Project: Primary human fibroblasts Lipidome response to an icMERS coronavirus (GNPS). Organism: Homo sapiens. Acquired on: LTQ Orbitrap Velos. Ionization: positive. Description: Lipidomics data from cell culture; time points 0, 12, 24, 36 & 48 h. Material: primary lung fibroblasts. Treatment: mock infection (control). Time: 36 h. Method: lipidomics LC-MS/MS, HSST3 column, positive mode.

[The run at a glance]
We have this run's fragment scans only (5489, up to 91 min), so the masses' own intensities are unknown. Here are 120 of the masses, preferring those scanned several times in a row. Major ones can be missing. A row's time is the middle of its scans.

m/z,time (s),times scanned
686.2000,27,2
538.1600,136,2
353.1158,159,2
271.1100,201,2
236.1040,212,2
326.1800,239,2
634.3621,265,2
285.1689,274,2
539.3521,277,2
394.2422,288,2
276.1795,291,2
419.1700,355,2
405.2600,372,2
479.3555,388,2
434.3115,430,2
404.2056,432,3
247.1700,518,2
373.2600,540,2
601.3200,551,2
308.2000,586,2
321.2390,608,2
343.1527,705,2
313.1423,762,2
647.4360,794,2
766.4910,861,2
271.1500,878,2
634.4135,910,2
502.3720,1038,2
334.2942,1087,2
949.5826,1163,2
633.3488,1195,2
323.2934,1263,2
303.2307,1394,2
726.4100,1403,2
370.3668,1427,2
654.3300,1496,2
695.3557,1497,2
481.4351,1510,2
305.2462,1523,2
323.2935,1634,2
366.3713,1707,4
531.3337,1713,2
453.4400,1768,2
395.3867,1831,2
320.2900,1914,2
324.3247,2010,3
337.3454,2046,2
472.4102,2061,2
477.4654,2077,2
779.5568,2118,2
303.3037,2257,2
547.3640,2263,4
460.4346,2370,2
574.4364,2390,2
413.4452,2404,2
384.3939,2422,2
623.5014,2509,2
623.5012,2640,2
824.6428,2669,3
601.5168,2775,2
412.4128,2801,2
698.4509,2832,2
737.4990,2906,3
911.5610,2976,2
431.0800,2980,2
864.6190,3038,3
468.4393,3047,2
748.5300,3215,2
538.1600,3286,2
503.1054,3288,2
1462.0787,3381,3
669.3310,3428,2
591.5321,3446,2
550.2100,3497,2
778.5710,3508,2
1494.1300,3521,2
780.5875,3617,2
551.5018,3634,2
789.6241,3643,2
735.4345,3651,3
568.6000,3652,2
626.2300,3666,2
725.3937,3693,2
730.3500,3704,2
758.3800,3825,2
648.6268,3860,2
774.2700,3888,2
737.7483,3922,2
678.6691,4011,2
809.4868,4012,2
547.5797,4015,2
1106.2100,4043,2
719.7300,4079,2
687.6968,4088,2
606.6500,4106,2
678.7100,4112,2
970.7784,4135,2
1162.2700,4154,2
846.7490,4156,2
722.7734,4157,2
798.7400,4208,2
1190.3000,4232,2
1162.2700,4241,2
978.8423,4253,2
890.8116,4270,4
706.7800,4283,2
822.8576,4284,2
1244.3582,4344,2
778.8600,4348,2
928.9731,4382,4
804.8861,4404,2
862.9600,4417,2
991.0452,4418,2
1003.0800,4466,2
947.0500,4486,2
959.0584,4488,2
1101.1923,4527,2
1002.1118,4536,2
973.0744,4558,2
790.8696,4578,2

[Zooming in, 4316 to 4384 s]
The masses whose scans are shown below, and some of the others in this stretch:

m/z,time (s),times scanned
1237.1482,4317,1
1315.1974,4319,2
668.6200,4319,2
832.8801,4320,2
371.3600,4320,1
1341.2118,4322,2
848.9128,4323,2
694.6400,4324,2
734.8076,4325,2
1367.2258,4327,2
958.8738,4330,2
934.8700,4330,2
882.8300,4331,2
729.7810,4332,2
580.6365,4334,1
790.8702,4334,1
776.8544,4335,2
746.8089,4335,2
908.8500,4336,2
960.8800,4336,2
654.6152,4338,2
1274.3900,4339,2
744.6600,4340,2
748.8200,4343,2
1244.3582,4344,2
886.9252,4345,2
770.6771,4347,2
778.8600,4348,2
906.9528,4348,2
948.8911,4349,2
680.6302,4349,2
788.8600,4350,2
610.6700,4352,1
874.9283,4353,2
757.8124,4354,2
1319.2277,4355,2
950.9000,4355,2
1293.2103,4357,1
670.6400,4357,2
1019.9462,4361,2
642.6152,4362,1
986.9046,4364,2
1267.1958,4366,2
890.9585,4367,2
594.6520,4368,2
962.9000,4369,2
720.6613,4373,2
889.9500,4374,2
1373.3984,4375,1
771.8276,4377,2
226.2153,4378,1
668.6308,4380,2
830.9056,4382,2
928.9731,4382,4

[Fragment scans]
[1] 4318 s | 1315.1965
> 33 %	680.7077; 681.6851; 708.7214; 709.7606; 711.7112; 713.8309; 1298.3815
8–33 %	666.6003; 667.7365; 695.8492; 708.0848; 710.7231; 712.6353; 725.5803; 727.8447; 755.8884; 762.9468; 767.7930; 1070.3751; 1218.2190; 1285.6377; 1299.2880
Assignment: Best ion formula, uncertain: C90H156NO4+. Another ion of the same compound would help confirm this. Some main peaks are unassigned, so the spectrum may be mixed.

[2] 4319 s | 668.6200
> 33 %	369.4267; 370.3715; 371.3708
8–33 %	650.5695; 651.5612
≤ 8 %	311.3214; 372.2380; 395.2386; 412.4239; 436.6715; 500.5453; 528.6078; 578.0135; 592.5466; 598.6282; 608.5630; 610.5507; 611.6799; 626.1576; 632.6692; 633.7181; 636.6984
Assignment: Best ion formula, uncertain: C41H82NO5+. This scan alone may not settle the call.

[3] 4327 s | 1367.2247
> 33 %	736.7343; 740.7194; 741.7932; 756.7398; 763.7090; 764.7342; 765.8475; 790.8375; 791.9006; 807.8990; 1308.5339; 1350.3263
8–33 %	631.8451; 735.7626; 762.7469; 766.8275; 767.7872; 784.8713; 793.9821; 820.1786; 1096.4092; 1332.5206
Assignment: Best ion formula, uncertain: C94H160NO4+. Another ion of the same compound would help confirm this. Some main peaks are unassigned, so the spectrum may be mixed.

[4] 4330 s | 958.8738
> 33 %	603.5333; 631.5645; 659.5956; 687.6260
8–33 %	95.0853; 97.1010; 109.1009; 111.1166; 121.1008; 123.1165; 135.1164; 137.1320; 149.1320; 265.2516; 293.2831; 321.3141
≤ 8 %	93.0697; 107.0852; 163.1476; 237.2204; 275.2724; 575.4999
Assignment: Lipid: TG 58:3 (C61H112O6, [M+NH4]+).
Peaks: m/z 93.0697 C7H9+; m/z 95.0853 C7H11+; m/z 97.1010 C7H13+; m/z 107.0852 C8H11+; m/z 109.1009 C8H13+; m/z 111.1166 C8H15+; m/z 121.1008 C9H13+; m/z 123.1165 C9H15+; m/z 135.1164 C10H15+; m/z 137.1320 C10H17+; m/z 149.1320 C11H17+; m/z 163.1476 C12H19+; m/z 237.2204 C16H29O+; m/z 265.2516 C18H33O+; m/z 275.2724 C20H35+; m/z 293.2831 C20H37O+; m/z 321.3141 C22H41O+; m/z 575.4999 C37H67O4+; m/z 603.5333 C39H71O4+; m/z 631.5645 C41H75O4+; m/z 659.5956 C43H79O4+; m/z 687.6260 C45H83O4+

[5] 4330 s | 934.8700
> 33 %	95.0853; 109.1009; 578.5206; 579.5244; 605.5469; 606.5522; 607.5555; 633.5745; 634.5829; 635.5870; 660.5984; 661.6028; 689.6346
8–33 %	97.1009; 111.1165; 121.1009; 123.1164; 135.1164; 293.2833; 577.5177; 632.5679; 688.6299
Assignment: Best ion formula, uncertain: C59H114NO6+. What was isolated is the M+2 isotope of that ion.

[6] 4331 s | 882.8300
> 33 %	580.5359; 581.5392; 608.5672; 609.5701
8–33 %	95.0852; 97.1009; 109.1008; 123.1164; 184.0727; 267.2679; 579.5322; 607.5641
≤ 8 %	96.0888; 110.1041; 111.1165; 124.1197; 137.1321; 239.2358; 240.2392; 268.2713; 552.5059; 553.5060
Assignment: Fragments with one fitting formula: 137.1321 C10H17+, 123.1164 C9H15+, 111.1165 C8H15+, 109.1008 C8H13+, 97.1009 C7H13+, 95.0852 C7H11+.

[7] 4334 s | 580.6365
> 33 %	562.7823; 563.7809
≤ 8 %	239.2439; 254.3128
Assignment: Best ion formula, uncertain: C39H82NO+.

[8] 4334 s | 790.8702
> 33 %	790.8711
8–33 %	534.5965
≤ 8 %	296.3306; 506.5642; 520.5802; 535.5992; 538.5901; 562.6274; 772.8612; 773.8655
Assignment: Tentatively N,N-dioctadecyloctadecan-1-amine oxide, CCCCCCCCCCCCCCCCCC[N+]([O-])(CCCCCCCCCCCCCCCCCC)CCCCCCCCCCCCCCCCCC or a related isomer (C54H111NO, [M+H]+).
Peaks: m/z 296.3306 C20H42N+; m/z 506.5642 C35H72N+; m/z 520.5802 C36H74N+; m/z 534.5965 C37H76N+; m/z 538.5901 C36H76NO+; m/z 562.6274 C39H80N+; m/z 772.8612 C54H110N+; m/z 790.8711 C54H112NO+ precursor

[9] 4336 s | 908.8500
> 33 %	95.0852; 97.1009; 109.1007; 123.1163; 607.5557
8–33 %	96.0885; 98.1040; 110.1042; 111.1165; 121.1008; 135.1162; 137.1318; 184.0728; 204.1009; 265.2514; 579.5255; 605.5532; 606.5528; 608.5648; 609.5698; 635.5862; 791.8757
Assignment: Fragments with one fitting formula: 137.1318 C10H17+, 135.1162 C10H15+, 123.1163 C9H15+, 121.1008 C9H13+, 111.1165 C8H15+, 109.1007 C8H13+, 97.1009 C7H13+, 95.0852 C7H11+.

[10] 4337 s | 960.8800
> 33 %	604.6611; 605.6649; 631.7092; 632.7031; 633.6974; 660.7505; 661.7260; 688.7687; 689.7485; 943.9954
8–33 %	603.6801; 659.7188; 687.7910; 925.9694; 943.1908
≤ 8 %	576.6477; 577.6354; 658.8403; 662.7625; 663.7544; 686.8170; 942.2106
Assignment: Best ion formula, uncertain: C61H116NO6+. What was isolated is the M+2 isotope of that ion.

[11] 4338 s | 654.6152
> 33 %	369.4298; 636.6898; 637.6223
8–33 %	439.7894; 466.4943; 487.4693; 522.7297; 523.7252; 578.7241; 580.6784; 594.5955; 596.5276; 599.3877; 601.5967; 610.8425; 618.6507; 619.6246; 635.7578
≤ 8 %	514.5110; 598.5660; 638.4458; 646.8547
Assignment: Best ion formula, uncertain: C44H80NO2+. This scan alone may not settle the call.

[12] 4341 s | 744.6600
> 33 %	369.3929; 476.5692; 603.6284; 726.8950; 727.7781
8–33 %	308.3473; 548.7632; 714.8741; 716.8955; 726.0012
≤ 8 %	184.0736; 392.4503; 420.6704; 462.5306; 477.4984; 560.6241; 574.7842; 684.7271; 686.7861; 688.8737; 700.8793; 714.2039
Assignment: Best ion formula, uncertain: C51H86NO2+.

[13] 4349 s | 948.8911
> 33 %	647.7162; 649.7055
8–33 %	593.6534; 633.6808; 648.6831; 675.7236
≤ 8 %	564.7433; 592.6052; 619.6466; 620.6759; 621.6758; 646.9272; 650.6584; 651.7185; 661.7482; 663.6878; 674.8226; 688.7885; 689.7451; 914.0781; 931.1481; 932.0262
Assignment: Best ion formula, uncertain: C60H118NO6+. This scan alone may not settle the call.

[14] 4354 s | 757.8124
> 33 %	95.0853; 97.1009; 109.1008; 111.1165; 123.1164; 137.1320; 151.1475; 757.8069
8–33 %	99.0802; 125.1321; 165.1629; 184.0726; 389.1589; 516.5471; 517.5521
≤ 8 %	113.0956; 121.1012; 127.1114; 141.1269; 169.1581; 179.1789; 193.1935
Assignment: Ranked ion formulas (unconfirmed): C53H105O+ 0.53. The first would be C53H104O as [M+H]+. Under C53H105O+: peaks explained: 193.1935 C14H25+, 179.1789 C13H23+, 169.1581 C11H21O+, 165.1629 C12H21+, 151.1475 C11H19+, 141.1269 C9H17O+, 137.1320 C10H17+, 127.1114 C8H15O+, 125.1321 C9H17+, 123.1164 C9H15+, 121.1012 C9H13+, 113.0956 C7H13O+, 111.1165 C8H15+, 109.1008 C8H13+, 99.0802 C6H11O+, 97.1009 C7H13+, 95.0853 C7H11+.

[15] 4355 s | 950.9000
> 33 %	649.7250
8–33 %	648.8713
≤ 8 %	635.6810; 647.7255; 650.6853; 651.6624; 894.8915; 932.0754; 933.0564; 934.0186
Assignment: Best ion formula, uncertain: C60H118NO6+. What was isolated is the M+2 isotope of that ion.

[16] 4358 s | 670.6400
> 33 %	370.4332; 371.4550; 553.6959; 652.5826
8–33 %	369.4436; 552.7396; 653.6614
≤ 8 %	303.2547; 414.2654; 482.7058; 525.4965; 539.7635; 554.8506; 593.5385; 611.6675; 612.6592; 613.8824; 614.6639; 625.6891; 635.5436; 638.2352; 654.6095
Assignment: Reads as inorganic or metal-containing ion. This scan alone may not settle the call.

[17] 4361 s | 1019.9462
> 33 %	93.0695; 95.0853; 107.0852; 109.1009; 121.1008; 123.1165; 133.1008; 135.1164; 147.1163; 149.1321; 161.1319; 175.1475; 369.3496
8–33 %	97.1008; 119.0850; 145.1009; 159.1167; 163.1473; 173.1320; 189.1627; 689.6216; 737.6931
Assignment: Fragments with one fitting formula: 173.1320 C13H17+, 163.1473 C12H19+, 161.1319 C12H17+, 159.1167 C12H15+, 149.1321 C11H17+, 147.1163 C11H15+, 145.1009 C11H13+, 135.1164 C10H15+, 133.1008 C10H13+, 123.1165 C9H15+, 121.1008 C9H13+, 119.0850 C9H11+, 109.1009 C8H13+, 107.0852 C8H11+, 97.1008 C7H13+, 95.0853 C7H11+, 93.0695 C7H9+.

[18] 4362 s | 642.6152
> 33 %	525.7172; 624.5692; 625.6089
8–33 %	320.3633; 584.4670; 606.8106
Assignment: Best ion formula, uncertain: C43H80NO2+.

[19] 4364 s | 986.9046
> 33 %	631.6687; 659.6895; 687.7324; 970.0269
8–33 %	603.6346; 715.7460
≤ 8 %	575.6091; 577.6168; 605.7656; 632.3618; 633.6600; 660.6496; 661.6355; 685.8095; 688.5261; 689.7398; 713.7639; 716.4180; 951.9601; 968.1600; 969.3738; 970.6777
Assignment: The ion is C63H120NO6+.
Peaks: m/z 687.7324 C48H95O+

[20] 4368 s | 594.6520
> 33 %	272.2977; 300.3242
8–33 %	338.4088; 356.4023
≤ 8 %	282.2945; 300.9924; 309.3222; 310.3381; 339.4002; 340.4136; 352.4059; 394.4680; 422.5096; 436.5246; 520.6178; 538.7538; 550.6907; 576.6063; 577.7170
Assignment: The ion is C40H84NO+. This scan alone may not settle the call.

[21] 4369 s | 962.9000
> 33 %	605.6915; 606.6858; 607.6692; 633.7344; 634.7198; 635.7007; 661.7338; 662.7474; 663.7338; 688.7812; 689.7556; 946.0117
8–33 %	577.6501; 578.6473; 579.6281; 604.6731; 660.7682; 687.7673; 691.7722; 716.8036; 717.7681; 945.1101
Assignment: Best ion formula, uncertain: C61H118NO6+. What was isolated is the M+2 isotope of that ion.

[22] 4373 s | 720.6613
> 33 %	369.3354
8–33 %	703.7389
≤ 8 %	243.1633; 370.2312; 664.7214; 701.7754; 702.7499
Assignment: Best ion formula, uncertain: C49H86NO2+. This scan alone may not settle the call.

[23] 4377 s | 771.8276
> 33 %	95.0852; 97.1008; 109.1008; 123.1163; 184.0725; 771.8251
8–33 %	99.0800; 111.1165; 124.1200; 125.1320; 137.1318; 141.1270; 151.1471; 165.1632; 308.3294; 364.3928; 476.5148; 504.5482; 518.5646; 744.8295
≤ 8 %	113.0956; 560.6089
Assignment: Fragments with one fitting formula: 165.1632 C12H21+, 151.1471 C11H19+, 137.1318 C10H17+, 125.1320 C9H17+, 123.1163 C9H15+, 111.1165 C8H15+, 109.1008 C8H13+, 97.1008 C7H13+, 95.0852 C7H11+.

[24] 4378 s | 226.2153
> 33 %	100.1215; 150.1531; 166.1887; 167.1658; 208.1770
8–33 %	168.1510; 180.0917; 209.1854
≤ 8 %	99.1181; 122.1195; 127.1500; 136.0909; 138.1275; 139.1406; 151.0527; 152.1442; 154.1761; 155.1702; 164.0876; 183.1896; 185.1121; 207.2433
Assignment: Best ion formula, uncertain: C14H28NO+. Some main peaks are unassigned, so the spectrum may be mixed.

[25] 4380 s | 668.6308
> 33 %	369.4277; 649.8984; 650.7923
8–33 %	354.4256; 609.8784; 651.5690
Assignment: Best ion formula, uncertain: C45H82NO2+. This scan alone may not settle the call.

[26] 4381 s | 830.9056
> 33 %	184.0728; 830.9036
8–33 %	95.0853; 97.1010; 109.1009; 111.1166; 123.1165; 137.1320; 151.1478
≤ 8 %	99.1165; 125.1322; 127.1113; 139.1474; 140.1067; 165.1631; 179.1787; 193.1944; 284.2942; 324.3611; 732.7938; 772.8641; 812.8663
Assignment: Fragments with one fitting formula: 165.1631 C12H21+, 151.1478 C11H19+, 137.1320 C10H17+, 125.1322 C9H17+, 123.1165 C9H15+, 111.1166 C8H15+, 109.1009 C8H13+, 97.1010 C7H13+, 95.0853 C7H11+.

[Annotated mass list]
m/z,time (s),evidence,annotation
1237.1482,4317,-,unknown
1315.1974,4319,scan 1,tentatively C90H156NO4+ (the spectrum may be mixed)
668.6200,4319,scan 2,tentatively C41H82NO5+
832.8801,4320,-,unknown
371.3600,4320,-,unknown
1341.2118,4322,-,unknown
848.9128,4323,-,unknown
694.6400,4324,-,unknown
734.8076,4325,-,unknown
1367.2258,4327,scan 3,tentatively C94H160NO4+ (the spectrum may be mixed)
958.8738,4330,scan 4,"TG 58:3, C61H112O6 [M+NH4]+"
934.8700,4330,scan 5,perhaps an isotope peak of C59H114NO6+
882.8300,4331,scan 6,unknown
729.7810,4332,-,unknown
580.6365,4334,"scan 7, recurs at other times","tentatively C39H82NO+ (perhaps background, or a peak's tail)"
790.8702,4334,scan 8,"tentatively N,N-dioctadecyloctadecan-1-amine oxide or an isomer, C54H111NO [M+H]+, usually a lab contaminant"
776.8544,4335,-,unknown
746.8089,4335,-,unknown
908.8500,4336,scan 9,unknown
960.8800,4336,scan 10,perhaps an isotope peak of C61H116NO6+
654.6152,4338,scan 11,tentatively C44H80NO2+
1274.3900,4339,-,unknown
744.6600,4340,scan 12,tentatively C51H86NO2+
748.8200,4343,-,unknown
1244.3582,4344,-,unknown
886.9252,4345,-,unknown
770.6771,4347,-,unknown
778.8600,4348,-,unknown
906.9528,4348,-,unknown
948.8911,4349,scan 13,tentatively C60H118NO6+
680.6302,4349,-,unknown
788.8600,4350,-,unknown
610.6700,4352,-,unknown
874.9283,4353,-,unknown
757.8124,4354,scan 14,unknown
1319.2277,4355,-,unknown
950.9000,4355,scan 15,perhaps an isotope peak of C60H118NO6+
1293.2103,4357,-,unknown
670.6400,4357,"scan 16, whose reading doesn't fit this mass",unknown
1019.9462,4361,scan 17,unknown
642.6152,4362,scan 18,tentatively C43H80NO2+
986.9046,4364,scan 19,C63H120NO6+
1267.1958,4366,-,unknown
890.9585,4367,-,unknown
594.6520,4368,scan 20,probably C40H84NO+
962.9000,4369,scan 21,perhaps an isotope peak of C61H118NO6+
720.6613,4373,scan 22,tentatively C49H86NO2+
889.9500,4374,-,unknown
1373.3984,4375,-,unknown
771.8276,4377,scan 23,unknown
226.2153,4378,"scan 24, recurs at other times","tentatively C14H28NO+ (the spectrum may be mixed) (perhaps background, or a peak's tail)"
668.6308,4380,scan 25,tentatively C45H82NO2+
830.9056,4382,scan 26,unknown
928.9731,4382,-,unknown